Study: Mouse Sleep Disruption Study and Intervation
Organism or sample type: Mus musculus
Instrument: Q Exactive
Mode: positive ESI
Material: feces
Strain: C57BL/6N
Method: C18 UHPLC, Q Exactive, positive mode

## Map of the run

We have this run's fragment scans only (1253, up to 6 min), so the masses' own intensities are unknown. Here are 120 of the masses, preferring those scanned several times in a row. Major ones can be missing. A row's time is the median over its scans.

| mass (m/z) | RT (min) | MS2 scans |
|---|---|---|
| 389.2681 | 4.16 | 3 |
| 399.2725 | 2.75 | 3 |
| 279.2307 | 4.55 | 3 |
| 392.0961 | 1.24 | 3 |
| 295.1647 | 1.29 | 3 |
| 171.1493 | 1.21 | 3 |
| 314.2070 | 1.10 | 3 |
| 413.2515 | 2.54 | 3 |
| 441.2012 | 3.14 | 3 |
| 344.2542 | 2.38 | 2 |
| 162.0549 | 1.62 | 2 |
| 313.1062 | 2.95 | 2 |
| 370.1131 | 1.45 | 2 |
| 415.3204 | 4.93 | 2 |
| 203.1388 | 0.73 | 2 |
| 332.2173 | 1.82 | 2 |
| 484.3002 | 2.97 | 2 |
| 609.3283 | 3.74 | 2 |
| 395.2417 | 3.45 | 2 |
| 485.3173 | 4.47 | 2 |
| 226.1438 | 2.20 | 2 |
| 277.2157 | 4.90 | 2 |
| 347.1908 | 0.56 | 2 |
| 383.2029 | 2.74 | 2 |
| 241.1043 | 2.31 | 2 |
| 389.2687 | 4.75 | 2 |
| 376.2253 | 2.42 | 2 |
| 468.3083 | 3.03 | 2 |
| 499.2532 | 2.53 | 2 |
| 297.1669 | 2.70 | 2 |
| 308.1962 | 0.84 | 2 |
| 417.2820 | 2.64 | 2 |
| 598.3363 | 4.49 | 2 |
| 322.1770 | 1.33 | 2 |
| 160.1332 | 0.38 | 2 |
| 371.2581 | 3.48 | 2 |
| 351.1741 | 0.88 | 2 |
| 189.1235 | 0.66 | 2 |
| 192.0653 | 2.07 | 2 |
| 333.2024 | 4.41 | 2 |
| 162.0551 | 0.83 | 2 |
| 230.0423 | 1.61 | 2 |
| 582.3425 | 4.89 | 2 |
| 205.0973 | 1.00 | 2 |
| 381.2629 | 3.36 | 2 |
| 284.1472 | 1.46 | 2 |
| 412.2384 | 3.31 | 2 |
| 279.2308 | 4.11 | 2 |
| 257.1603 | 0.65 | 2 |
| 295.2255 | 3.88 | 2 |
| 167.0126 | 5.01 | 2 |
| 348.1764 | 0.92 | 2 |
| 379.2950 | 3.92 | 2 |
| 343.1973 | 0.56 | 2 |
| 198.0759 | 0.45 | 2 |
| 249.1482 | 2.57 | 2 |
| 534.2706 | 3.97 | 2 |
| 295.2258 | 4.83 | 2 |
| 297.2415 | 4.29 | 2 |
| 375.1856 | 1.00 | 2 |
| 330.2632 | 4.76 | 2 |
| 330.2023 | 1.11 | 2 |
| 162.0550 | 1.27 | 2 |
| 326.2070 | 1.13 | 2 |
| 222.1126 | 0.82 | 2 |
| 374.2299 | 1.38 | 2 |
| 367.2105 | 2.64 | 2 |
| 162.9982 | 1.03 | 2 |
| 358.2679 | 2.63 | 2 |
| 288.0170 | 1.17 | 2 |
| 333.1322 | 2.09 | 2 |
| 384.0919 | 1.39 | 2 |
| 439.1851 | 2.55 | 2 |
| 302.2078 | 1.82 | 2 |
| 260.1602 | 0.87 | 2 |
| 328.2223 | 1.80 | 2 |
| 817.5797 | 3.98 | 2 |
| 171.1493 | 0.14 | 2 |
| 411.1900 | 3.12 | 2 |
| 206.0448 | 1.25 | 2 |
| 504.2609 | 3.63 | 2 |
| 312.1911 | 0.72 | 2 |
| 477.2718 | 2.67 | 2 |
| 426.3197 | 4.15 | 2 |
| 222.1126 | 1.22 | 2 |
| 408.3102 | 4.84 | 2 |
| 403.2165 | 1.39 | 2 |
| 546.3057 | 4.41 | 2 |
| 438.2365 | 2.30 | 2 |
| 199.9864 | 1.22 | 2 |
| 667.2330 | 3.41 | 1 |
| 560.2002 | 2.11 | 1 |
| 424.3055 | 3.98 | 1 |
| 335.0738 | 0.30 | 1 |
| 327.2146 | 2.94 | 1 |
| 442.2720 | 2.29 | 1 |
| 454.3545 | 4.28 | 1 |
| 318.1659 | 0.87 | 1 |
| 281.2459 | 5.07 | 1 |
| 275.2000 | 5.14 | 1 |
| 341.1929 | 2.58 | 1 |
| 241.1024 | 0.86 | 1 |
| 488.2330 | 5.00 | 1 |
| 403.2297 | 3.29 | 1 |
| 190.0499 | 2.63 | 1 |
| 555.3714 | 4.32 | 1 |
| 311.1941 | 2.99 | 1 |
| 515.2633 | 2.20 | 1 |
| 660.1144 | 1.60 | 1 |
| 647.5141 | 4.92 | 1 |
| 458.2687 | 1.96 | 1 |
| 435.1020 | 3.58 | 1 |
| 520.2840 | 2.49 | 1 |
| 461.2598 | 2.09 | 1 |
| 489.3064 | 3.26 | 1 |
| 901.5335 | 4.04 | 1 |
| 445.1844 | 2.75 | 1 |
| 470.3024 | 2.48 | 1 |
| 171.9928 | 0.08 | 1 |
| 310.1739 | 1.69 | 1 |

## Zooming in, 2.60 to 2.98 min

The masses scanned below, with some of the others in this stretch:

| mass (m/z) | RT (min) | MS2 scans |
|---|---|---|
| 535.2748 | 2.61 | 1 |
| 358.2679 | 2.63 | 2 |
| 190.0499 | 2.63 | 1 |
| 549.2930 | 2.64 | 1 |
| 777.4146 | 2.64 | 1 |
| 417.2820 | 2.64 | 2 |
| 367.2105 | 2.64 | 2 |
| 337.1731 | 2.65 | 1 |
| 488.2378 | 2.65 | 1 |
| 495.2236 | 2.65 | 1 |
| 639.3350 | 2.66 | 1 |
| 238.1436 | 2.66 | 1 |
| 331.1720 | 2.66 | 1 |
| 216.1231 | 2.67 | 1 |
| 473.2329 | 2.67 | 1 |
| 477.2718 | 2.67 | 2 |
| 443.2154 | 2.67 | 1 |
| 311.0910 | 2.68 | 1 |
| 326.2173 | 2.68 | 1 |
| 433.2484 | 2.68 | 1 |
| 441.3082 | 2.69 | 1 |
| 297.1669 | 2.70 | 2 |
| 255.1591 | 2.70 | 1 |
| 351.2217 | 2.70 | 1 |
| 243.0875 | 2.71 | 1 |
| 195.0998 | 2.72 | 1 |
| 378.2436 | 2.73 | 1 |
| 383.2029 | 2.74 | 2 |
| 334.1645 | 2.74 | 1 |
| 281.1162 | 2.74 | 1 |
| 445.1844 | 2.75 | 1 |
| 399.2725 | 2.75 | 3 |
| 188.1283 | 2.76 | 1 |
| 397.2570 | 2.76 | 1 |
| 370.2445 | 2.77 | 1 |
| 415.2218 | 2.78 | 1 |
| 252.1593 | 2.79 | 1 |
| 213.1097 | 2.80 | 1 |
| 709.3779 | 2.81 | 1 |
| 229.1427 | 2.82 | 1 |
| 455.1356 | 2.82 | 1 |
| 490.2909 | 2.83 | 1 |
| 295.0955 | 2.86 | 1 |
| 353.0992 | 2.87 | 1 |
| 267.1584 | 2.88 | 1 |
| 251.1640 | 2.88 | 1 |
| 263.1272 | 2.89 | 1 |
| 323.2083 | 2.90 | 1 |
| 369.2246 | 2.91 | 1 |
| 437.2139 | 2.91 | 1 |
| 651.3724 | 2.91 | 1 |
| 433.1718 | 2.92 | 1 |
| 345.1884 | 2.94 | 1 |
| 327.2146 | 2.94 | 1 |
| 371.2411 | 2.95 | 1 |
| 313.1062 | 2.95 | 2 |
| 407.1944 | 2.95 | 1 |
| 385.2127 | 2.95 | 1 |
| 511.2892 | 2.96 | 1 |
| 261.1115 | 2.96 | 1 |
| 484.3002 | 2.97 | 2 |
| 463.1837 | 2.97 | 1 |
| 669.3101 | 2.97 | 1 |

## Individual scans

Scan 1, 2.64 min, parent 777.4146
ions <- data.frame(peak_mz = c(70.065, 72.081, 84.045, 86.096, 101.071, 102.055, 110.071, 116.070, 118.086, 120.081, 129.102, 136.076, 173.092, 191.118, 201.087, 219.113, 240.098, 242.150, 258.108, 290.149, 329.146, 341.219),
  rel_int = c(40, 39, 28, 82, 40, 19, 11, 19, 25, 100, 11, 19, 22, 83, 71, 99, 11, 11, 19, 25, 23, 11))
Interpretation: C36H57N8O11+; most likely C36H56N8O11 as [M+H]+. No structure assigned.
Peaks: 70.065: C4H8N+; 72.081: C4H10N+; 84.045: C4H6NO+; 86.096: C5H12N+; 101.071: C4H9N2O+; 102.055: C4H8NO2+; 110.071: C5H8N3+; 116.070: C5H10NO2+; 118.086: C5H12NO2+; 120.081: C8H10N+; 129.102: C6H13N2O+; 136.076: C8H10NO+; 173.092: C7H13N2O3+; 191.118: C11H15N2O+; 219.113: C12H15N2O2+; 242.150: C11H20N3O3+; 258.108: C10H16N3O5+; 290.149: C15H20N3O3+

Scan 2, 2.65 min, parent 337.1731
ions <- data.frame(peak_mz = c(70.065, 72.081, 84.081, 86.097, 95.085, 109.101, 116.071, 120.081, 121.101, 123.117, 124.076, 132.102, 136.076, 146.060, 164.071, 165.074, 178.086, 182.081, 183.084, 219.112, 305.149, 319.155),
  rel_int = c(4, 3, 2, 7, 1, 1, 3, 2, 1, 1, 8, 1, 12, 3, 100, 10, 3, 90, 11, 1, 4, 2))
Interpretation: Best ion formula, uncertain: C17H25N2O5+. A better scan would help confirm this.
Peaks: 86.097: C5H12N+; 124.076: C7H10NO+; 136.076: C8H10NO+; 164.071: C9H10NO2+ (loss of C8H15NO3); 182.081: C9H12NO3+ (loss of C8H13NO2)

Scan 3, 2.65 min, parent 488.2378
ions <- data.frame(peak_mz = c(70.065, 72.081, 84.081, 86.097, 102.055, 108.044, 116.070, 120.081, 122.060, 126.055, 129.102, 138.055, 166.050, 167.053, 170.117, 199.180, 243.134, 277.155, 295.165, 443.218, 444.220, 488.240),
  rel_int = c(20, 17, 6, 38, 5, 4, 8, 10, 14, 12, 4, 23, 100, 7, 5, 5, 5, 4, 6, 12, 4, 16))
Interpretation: Best ion formula, uncertain: C25H34N3O7+. This ion alone may not settle the call.
Peaks: 70.065: C4H8N+; 72.081: C4H10N+; 84.081: C5H10N+; 86.097: C5H12N+; 102.055: C4H8NO2+; 116.070: C5H10NO2+; 120.081: C8H10N+; 122.060: C7H8NO+; 126.055: C6H8NO2+; 129.102: C6H13N2O+; 138.055: C7H8NO2+; 166.050: C8H8NO3+; 170.117: C9H16NO2+; 199.180: C11H23N2O+; 243.134: C11H19N2O4+; 295.165: C15H23N2O4+ (loss of C10H11NO3); 443.218: C24H31N2O6+ (loss of CH3NO); 488.240: precursor

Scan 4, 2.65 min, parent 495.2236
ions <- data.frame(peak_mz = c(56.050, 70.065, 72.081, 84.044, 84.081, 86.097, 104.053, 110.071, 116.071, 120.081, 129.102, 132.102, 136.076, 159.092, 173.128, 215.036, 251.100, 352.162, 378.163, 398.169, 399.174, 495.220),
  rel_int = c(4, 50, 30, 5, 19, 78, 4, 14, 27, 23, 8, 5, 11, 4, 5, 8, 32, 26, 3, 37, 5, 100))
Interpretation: C24H32N4NaO6+; most likely C24H32N4O6 as [M+Na]+. No structure assigned.
Peaks: 56.050: C3H6N+; 70.065: C4H8N+; 72.081: C4H10N+; 84.044: C4H6NO+; 84.081: C5H10N+; 86.097: C5H12N+; 110.071: C5H8N3+; 116.071: C5H10NO2+; 120.081: C8H10N+; 129.102: C6H13N2O+; 132.102: C6H14NO2+; 136.076: C8H10NO+; 159.092: C10H11N2+; 173.128: C8H17N2O2+; 352.162: C18H23N3NaO3+ (loss of C6H9NO3); 378.163: C16H25N3NaO6+ (loss of C8H7N); 495.220: precursor
Structure candidates for C24H32N4O6 [M+Na]+, most likely first: 0.12 CC(=O)NC(C)C(=O)N1CCCC1C(=O)NC(Cc1ccccc1)C(=O)N1CCCC1C(=O)O (in silico); 0.88 something else

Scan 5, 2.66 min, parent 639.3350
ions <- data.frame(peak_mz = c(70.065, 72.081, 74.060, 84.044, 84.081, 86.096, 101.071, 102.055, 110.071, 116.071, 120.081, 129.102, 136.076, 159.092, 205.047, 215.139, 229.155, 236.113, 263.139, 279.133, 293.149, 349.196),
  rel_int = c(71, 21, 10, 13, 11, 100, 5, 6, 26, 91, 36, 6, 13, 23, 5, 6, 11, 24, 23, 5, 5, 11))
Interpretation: By mass alone: 120.081 C8H10N+, 116.071 C5H10NO2+, 102.055 C4H8NO2+, 101.071 C4H9N2O+, 86.096 C5H12N+, 84.081 C5H10N+, 84.044 C4H6NO+, 74.060 C3H8NO+, 72.081 C4H10N+, 70.065 C4H8N+.

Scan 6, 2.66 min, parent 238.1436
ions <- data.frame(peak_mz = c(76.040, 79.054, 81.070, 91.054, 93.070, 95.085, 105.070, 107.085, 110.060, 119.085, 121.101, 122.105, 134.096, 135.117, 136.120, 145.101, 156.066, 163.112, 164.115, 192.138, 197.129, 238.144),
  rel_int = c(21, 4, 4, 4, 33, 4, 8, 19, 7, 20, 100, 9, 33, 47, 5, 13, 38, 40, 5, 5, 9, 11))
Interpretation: Ion formula C13H20NO3+; adduct and structure open. Likely class: Carboxylic acids and derivatives.
Peaks: 76.040: C2H6NO2+ (loss of C11H14O); 79.054: C6H7+ (loss of C7H13NO3); 93.070: C7H9+ (loss of C6H11NO3); 105.070: C8H9+ (loss of C5H11NO3); 107.085: C8H11+ (loss of C5H9NO3); 110.060: C6H8NO+ (loss of C7H12O2); 119.085: C9H11+ (loss of C4H9NO3); 121.101: C9H13+ (loss of C4H7NO3); 134.096: C9H12N+ (loss of C4H8O3); 135.117: C10H15+ (loss of C3H5NO3); 145.101: C11H13+ (loss of C2H7NO3); 156.066: C7H10NO3+ (loss of C6H10); 163.112: C11H15O+ (loss of C2H5NO2); 192.138: C12H18NO+ (loss of CH2O2); 238.144: precursor

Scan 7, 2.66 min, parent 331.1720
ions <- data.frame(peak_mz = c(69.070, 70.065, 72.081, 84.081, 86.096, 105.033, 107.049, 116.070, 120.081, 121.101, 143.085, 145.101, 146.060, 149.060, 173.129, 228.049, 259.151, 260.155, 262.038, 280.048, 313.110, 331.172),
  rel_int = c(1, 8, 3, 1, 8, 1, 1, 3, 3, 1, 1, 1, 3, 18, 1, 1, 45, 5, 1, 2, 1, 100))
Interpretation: By mass alone: 120.081 C8H10N+, 116.070 C5H10NO2+, 86.096 C5H12N+, 72.081 C4H10N+, 70.065 C4H8N+.

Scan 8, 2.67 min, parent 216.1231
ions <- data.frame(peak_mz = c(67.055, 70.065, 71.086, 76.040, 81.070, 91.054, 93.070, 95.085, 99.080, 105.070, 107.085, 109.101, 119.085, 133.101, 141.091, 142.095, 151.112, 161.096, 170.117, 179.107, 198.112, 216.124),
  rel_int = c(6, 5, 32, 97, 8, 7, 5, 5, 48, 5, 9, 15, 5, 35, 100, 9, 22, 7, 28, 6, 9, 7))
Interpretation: C10H18NO4+; most likely C10H17NO4 as [M+H]+. No structure assigned. Likely class: Carboxylic acids and derivatives.
Peaks: 67.055: C5H7+ (loss of C5H11NO4); 70.065: C4H8N+ (loss of C6H10O4); 71.086: C5H11+ (loss of C5H7NO4); 76.040: C2H6NO2+ (loss of C8H12O2); 81.070: C6H9+ (loss of C4H9NO4); 91.054: C7H7+; 93.070: C7H9+ (loss of C3H9NO4); 95.085: C7H11+ (loss of C3H7NO4); 99.080: C6H11O+ (loss of C4H7NO3); 105.070: C8H9+; 107.085: C8H11+ (loss of C2H7NO4); 109.101: C8H13+ (loss of C2H5NO4); 119.085: C9H11+; 141.091: C8H13O2+ (loss of C2H5NO2); 170.117: C9H16NO2+ (loss of CH2O2); 198.112: C10H16NO3+ (loss of H2O); 216.124: precursor
Structure candidates for C10H17NO4 [M+H]+, most likely first: 0.21 CCCCCC(=O)CC(=O)NCC(=O)O (in silico); 0.79 something else

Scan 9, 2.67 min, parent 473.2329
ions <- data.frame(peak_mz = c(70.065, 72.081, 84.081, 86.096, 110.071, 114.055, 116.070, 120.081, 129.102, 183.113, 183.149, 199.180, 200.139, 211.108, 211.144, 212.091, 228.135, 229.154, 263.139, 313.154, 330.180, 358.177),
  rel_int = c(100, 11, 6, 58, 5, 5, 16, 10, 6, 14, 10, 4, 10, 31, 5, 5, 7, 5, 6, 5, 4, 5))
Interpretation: By mass alone: 120.081 C8H10N+, 116.070 C5H10NO2+, 86.096 C5H12N+, 84.081 C5H10N+, 72.081 C4H10N+, 70.065 C4H8N+.

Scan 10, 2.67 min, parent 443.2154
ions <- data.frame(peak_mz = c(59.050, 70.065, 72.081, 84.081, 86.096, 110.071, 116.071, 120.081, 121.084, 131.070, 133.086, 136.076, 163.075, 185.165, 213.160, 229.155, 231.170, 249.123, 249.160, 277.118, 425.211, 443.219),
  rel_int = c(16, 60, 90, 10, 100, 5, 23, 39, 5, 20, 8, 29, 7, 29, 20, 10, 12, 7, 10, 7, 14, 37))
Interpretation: Ion formula C24H31N2O6+; adduct and structure open. A better scan would help confirm this.
Peaks: 59.050: C3H7O+; 70.065: C4H8N+; 72.081: C4H10N+; 84.081: C5H10N+; 86.096: C5H12N+; 116.071: C5H10NO2+; 120.081: C8H10N+; 131.070: C6H11O3+; 136.076: C8H10NO+; 163.075: C10H11O2+; 185.165: C10H21N2O+; 213.160: C11H21N2O2+; 229.155: C11H21N2O3+; 231.170: C11H23N2O3+; 249.123: C13H17N2O3+ (loss of C11H14O3); 249.160: C14H21N2O2+ (loss of C10H10O4); 277.118: C14H17N2O4+ (loss of C10H14O2); 443.219: precursor

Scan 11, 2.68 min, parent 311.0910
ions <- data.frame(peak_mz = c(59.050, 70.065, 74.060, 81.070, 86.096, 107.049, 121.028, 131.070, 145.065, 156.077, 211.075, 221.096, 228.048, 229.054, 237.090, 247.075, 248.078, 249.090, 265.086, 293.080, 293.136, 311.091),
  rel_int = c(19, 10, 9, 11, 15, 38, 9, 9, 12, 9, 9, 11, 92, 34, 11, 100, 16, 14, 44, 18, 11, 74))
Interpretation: Precursor loses H2O to 293.080, CH2O2 to 265.086, CH2O2 + H2O to 247.075, C2H2O3 to 237.090. By mass alone: 86.096 C5H12N+, 81.070 C6H9+, 74.060 C3H8NO+, 70.065 C4H8N+, 59.050 C3H7O+.

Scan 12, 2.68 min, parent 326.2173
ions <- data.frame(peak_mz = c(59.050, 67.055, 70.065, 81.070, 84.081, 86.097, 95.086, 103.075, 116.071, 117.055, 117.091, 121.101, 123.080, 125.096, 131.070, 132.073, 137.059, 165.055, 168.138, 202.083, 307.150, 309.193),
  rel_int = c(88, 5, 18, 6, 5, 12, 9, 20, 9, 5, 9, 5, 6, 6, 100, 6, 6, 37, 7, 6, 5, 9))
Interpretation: C14H32NO7+; most likely C14H28O7 as [M+NH4]+. No structure assigned.
Peaks: 59.050: C3H7O+; 67.055: C5H7+; 81.070: C6H9+; 95.086: C7H11+; 103.075: C5H11O2+; 117.055: C5H9O3+; 117.091: C6H13O2+; 121.101: C9H13+; 123.080: C8H11O+; 125.096: C8H13O+; 131.070: C6H11O3+; 137.059: C8H9O2+; 165.055: C9H9O3+; 168.138: C10H18NO+

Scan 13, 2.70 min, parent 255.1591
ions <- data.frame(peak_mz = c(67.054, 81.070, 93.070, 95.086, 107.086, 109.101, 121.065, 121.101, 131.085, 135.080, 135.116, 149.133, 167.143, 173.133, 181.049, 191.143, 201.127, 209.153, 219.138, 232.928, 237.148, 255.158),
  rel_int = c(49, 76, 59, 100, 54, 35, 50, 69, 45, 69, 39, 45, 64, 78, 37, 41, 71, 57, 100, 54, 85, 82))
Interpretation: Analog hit: FA 18:2;O3 | [M+H-H2O]+ | delta -56.0626 | -C4H8. (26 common, 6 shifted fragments) That gives C14H23O4+. The scaffold is a hypothesis.
Peaks: 67.054: C5H7+ (loss of C9H16O4); 81.070: C6H9+ (loss of C8H14O4); 93.070: C7H9+ (loss of C7H14O4); 95.086: C7H11+ (loss of C7H12O4); 107.086: C8H11+ (loss of C6H12O4); 109.101: C8H13+ (loss of C6H10O4); 121.065: C8H9O+ (loss of C6H14O3); 121.101: C9H13+ (loss of C5H10O4); 131.085: C10H11+; 135.080: C9H11O+ (loss of C5H12O3); 135.116: C10H15+ (loss of C4H8O4); 149.133: C11H17+ (loss of C3H6O4); 173.133: C13H17+; 201.127: C14H17O+ (loss of 3 H2O); 219.138: C14H19O2+ (loss of 2 H2O); 237.148: C14H21O3+ (loss of H2O); 255.158: precursor

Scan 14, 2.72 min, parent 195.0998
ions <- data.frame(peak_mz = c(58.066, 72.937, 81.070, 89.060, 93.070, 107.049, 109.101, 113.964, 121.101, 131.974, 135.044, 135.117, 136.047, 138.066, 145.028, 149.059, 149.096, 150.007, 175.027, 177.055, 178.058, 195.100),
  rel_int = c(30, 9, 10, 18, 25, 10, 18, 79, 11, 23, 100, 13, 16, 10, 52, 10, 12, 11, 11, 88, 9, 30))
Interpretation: Best ion formula, uncertain: C9H16NaO3+. The call may need more than this one scan. Some main peaks are unassigned, so the spectrum may be mixed.

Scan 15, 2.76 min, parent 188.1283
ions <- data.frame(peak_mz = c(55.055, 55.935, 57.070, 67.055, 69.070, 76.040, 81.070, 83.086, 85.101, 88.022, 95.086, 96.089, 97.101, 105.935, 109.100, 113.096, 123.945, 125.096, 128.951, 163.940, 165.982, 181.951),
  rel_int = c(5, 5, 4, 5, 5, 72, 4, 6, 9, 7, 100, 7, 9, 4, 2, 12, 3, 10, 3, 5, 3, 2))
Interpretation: C9H18NO3+; most likely C9H17NO3 as [M+H]+. No structure assigned. Likely class: Carboxylic acids and derivatives.
Peaks: 55.055: C4H7+ (loss of C5H11NO3); 67.055: C5H7+ (loss of C4H11NO3); 69.070: C5H9+ (loss of C4H9NO3); 76.040: C2H6NO2+ (loss of C7H12O); 83.086: C6H11+ (loss of C3H7NO3); 85.101: C6H13+ (loss of C3H5NO3); 95.086: C7H11+ (loss of C2H7NO3); 97.101: C7H13+ (loss of C2H5NO3); 113.096: C7H13O+ (loss of C2H5NO2); 125.096: C8H13O+ (loss of CH5NO2)
Structure candidates for C9H17NO3 [M+H]+, most likely first: 0.46 N-Heptanoylglycine, CCCCCCC(=O)NCC(=O)O; 0.14 4-methylhexanoylglycine, CCC(C)CCC(=O)NCC(=O)O; 0.04 CC(C)CCCC(=O)NCC(=O)O (in silico); 0.36 something else

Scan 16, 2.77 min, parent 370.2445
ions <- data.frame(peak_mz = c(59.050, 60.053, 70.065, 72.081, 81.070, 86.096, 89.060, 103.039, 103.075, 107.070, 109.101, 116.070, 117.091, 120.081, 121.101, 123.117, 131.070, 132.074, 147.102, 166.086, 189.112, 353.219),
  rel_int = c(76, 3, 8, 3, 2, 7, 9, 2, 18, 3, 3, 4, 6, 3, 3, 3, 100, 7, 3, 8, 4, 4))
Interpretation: C16H36NO8+; most likely C16H32O8 as [M+NH4]+. No structure assigned.
Peaks: 59.050: C3H7O+; 89.060: C4H9O2+; 103.075: C5H11O2+; 117.091: C6H13O2+; 131.070: C6H11O3+; 166.086: C9H12NO2+; 353.219: C16H33O8+ (loss of NH3)

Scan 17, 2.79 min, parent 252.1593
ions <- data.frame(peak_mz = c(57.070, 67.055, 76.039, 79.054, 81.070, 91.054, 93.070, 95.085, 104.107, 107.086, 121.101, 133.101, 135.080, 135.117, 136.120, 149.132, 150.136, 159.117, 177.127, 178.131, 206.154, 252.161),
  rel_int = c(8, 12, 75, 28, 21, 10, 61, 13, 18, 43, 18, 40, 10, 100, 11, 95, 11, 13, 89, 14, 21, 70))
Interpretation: Ion formula C14H22NO3+; adduct and structure open.
Peaks: 57.070: C4H9+ (loss of C10H13NO3); 67.055: C5H7+ (loss of C9H15NO3); 76.039: C2H6NO2+ (loss of C12H16O); 79.054: C6H7+ (loss of C8H15NO3); 81.070: C6H9+ (loss of C8H13NO3); 91.054: C7H7+ (loss of C7H15NO3); 93.070: C7H9+ (loss of C7H13NO3); 95.085: C7H11+ (loss of C7H11NO3); 104.107: C5H14NO+ (loss of C9H8O2); 107.086: C8H11+ (loss of C6H11NO3); 121.101: C9H13+ (loss of C5H9NO3); 133.101: C10H13+ (loss of C4H9NO3); 135.080: C9H11O+ (loss of C5H11NO2); 135.117: C10H15+ (loss of C4H7NO3); 149.132: C11H17+ (loss of C3H5NO3); 159.117: C12H15+ (loss of C2H7NO3); 177.127: C12H17O+ (loss of C2H5NO2); 206.154: C13H20NO+ (loss of CH2O2); 252.161: precursor

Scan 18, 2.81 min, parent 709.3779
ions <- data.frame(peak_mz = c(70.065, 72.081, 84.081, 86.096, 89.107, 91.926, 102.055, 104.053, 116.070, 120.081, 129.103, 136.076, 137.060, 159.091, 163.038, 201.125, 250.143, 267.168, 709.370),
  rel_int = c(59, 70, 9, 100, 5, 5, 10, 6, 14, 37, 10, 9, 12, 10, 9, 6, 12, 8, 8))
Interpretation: By mass alone: 159.091 C10H11N2+, 129.103 C6H13N2O+, 120.081 C8H10N+, 116.070 C5H10NO2+, 102.055 C4H8NO2+, 86.096 C5H12N+, 84.081 C5H10N+, 72.081 C4H10N+, 70.065 C4H8N+.

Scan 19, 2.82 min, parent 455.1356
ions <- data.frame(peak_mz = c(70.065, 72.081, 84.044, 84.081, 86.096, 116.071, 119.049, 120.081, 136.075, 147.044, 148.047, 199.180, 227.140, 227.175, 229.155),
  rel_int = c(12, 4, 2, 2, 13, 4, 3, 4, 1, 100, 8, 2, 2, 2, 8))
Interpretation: By mass alone: 86.096 C5H12N+, 70.065 C4H8N+.

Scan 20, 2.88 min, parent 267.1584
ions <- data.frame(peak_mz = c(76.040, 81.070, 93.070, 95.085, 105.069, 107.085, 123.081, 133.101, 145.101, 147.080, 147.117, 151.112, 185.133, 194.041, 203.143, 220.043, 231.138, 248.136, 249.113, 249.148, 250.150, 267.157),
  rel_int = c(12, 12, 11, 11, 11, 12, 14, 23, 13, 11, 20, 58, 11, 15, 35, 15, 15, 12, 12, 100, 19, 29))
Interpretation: Ion formula C15H23O4+; adduct and structure open.
Peaks: 81.070: C6H9+ (loss of C9H14O4); 93.070: C7H9+ (loss of C8H14O4); 95.085: C7H11+ (loss of C8H12O4); 105.069: C8H9+ (loss of C7H14O4); 107.085: C8H11+ (loss of C7H12O4); 123.081: C8H11O+ (loss of C7H12O3); 133.101: C10H13+ (loss of C5H10O4); 145.101: C11H13+ (loss of C4H10O4); 147.080: C10H11O+ (loss of C5H12O3); 147.117: C11H15+ (loss of C4H8O4); 151.112: C10H15O+ (loss of C5H8O3); 185.133: C14H17+; 203.143: C14H19O+ (loss of CH2O2 + H2O); 231.138: C15H19O2+ (loss of 2 H2O); 249.148: C15H21O3+ (loss of H2O); 267.157: precursor

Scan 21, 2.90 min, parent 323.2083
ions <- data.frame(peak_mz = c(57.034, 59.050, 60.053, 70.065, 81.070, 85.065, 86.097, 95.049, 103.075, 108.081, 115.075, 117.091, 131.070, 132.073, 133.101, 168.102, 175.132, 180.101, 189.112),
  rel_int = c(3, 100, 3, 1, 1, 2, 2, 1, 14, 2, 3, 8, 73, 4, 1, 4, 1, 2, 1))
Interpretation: C15H31O7+; most likely C15H30O7 as [M+H]+. No structure assigned. Likely class: Organooxygen compounds.
Peaks: 59.050: C3H7O+; 103.075: C5H11O2+; 117.091: C6H13O2+; 131.070: C6H11O3+ (loss of C9H20O4)
Structure candidates for C15H30O7 [M+H]+, most likely first: 0.16 CC(O)COC(C)COC(C)COC(C)COC(C)C(=O)O (in silico); 0.03 CC(O)COC(C)COC(C)COC(C)COCCC(=O)O; 0.81 something else

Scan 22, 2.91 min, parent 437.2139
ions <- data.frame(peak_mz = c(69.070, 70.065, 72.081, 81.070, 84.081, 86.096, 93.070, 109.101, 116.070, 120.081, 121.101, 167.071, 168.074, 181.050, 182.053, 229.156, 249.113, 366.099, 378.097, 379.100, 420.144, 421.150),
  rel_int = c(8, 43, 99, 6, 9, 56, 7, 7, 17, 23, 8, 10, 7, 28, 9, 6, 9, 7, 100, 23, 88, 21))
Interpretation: By mass alone: 121.101 C9H13+, 120.081 C8H10N+, 116.070 C5H10NO2+, 109.101 C8H13+, 93.070 C7H9+, 86.096 C5H12N+, 84.081 C5H10N+, 81.070 C6H9+, 72.081 C4H10N+, 70.065 C4H8N+, 69.070 C5H9+.

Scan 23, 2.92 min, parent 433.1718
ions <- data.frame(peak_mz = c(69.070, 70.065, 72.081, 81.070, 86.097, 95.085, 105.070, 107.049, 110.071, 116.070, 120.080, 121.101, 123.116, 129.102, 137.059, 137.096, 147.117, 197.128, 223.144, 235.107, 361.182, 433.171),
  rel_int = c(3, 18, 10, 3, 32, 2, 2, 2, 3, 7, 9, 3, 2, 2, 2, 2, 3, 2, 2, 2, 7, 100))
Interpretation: Best ion formula, uncertain: C23H26N2NaO5+. A better scan would help confirm this.
Peaks: 69.070: C5H9+; 70.065: C4H8N+; 72.081: C4H10N+; 81.070: C6H9+; 86.097: C5H12N+; 95.085: C7H11+; 105.070: C8H9+; 107.049: C7H7O+; 116.070: C5H10NO2+; 120.080: C8H10N+; 121.101: C9H13+; 123.116: C9H15+; 129.102: C6H13N2O+; 137.059: C8H9O2+; 137.096: C9H13O+; 147.117: C11H15+; 197.128: C10H17N2O2+; 235.107: C12H15N2O3+ (loss of C11H11NaO2); 433.171: precursor

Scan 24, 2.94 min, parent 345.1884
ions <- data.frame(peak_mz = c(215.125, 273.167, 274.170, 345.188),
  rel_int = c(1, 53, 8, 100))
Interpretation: Comes out with scan 21, and together they fit one molecule, C15H30O7, as [M+H]+ there and [M+Na]+ here. That would make the ion C15H30NaO7+.
Peaks: 273.167: C12H26NaO5+ (loss of C3H4O2); 345.188: precursor
Structure candidates for C15H30O7 [M+Na]+, most likely first: 0.22 CC(O)COC(C)COC(C)COC(C)COCCC(=O)O; 0.12 CC(O)COC(C)COC(C)COC(C)COC(C)C(=O)O (in silico); 0.07 CCCCOCCOCCOCCOCCOCCC(=O)O; 0.59 something else

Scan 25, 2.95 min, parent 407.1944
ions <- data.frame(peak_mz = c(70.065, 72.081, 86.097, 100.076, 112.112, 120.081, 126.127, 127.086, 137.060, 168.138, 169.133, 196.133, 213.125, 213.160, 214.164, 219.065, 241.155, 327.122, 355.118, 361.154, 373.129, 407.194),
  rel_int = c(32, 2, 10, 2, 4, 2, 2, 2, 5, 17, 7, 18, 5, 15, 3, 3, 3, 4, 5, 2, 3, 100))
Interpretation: C22H28N2NaO4+; most likely C22H28N2O4 as [M+Na]+. No structure assigned. This ion alone may not settle the call.
Peaks: 70.065: C4H8N+; 72.081: C4H10N+; 86.097: C5H12N+; 100.076: C5H10NO+; 112.112: C7H14N+; 120.081: C8H10N+; 126.127: C8H16N+; 127.086: C6H11N2O+; 137.060: C8H9O2+; 168.138: C10H18NO+; 169.133: C9H17N2O+; 196.133: C11H18NO2+; 213.125: C13H18NaO+ (loss of C9H10N2O3); 213.160: C11H21N2O2+ (loss of C11H7NaO2); 219.065: C12H11O4+ (loss of C10H17N2Na); 241.155: C12H21N2O3+ (loss of C10H7NaO); 361.154: C20H22N2NaO3+ (loss of C2H6O); 407.194: precursor

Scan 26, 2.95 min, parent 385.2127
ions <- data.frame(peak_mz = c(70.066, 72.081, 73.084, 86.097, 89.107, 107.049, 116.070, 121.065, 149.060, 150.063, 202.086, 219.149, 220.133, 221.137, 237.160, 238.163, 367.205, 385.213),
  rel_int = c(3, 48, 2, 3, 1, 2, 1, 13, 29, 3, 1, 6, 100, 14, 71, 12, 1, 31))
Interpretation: Elutes with scan 25, and the two masses fit one molecule, C22H28N2O4, as [M+Na]+ there and [M+H]+ here. That would make the ion C22H29N2O4+.
Peaks: 72.081: C4H10N+; 121.065: C8H9O+; 149.060: C9H9O2+; 219.149: C13H19N2O+ (loss of C9H10O3); 220.133: C13H18NO2+ (loss of C9H11NO2); 237.160: C13H21N2O2+ (loss of C9H8O2); 385.213: precursor

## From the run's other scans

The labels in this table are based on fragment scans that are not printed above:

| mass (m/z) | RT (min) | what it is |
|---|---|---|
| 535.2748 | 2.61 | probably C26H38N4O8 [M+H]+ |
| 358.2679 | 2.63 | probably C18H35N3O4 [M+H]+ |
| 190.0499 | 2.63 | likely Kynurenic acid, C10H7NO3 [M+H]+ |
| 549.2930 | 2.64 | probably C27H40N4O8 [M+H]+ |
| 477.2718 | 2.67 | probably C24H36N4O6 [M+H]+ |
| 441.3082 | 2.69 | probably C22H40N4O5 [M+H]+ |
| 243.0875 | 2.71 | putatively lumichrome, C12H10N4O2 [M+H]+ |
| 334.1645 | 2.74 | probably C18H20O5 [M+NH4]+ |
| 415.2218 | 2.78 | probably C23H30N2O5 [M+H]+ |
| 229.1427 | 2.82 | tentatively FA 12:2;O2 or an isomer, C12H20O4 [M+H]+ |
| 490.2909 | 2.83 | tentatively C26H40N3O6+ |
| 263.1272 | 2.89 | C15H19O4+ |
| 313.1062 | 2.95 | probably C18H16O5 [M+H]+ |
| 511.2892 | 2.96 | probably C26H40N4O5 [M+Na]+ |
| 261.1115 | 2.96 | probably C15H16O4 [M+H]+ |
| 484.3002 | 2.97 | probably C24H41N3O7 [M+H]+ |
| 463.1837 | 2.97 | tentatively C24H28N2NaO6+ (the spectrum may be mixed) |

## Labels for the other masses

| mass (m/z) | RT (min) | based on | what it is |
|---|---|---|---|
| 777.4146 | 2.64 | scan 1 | probably C36H56N8O11 [M+H]+ |
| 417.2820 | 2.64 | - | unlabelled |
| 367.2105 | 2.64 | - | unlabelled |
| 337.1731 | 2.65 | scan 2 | tentatively C17H25N2O5+ |
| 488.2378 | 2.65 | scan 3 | tentatively C25H34N3O7+ |
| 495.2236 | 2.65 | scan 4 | probably C24H32N4O6 [M+Na]+ |
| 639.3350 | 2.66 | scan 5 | unlabelled |
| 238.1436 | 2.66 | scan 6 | C13H20NO3+ |
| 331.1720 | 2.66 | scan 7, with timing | probably [M+Na]+ of the molecule that gives 326.2173 (C14H28O7) |
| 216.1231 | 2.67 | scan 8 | probably C10H17NO4 [M+H]+ |
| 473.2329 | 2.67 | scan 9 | unlabelled |
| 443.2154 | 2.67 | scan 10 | probably C24H31N2O6+ |
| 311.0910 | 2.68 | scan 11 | unlabelled |
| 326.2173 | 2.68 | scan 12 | probably C14H28O7 [M+NH4]+ |
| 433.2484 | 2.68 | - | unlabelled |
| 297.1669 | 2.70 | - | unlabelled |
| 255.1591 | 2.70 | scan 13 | C14H23O4+ |
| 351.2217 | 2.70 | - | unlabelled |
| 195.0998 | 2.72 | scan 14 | tentatively C9H16NaO3+ (the spectrum may be mixed) |
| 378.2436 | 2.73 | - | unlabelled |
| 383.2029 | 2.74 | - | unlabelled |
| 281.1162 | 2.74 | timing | probably [M+H-2H2O]+ of the molecule that gives 334.1645 (C18H20O5) |
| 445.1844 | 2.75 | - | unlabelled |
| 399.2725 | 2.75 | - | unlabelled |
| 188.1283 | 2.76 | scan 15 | probably C9H17NO3 [M+H]+ |
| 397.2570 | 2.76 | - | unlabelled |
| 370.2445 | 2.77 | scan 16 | probably C16H32O8 [M+NH4]+ |
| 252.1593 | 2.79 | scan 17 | C14H22NO3+ |
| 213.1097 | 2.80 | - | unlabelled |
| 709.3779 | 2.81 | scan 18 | unlabelled |
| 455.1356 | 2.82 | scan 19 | unlabelled |
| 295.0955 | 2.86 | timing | probably [M+H-H2O]+ of the molecule that gives 313.1062 (C18H16O5) |
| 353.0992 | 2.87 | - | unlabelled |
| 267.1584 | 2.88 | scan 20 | C15H23O4+ |
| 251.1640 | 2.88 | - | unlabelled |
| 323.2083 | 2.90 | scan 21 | probably C15H30O7 [M+H]+ |
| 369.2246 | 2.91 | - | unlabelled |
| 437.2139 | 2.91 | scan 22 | unlabelled |
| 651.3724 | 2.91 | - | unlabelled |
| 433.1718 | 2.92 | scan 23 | tentatively C23H26N2NaO5+ |
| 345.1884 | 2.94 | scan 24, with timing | probably [M+Na]+ of the molecule that gives 323.2083 (C15H30O7) |
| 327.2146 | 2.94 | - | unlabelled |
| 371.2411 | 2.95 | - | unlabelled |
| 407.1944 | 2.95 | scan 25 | probably C22H28N2O4 [M+Na]+ |
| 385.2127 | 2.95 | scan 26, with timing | probably [M+H]+ of the molecule that gives 407.1944 (C22H28N2O4) |
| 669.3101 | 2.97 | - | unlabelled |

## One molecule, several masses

- At 2.68 min, 2 masses probably come from one molecule, C14H28O7: 326.2173 [M+NH4]+ and 331.1720 [M+Na]+.
- At 2.74 min, 2 masses probably come from one molecule, C18H20O5: 334.1645 [M+NH4]+ and 281.1162 [M+H-2H2O]+.
- At 2.90 min, 2 masses probably come from one molecule, C15H30O7: 323.2083 [M+H]+ and 345.1884 [M+Na]+.
- At 2.95 min, 2 masses probably come from one molecule, C18H16O5: 313.1062 [M+H]+ and 295.0955 [M+H-H2O]+.
- At 2.95 min, 2 masses probably come from one molecule, C22H28N2O4: 407.1944 [M+Na]+ and 385.2127 [M+H]+.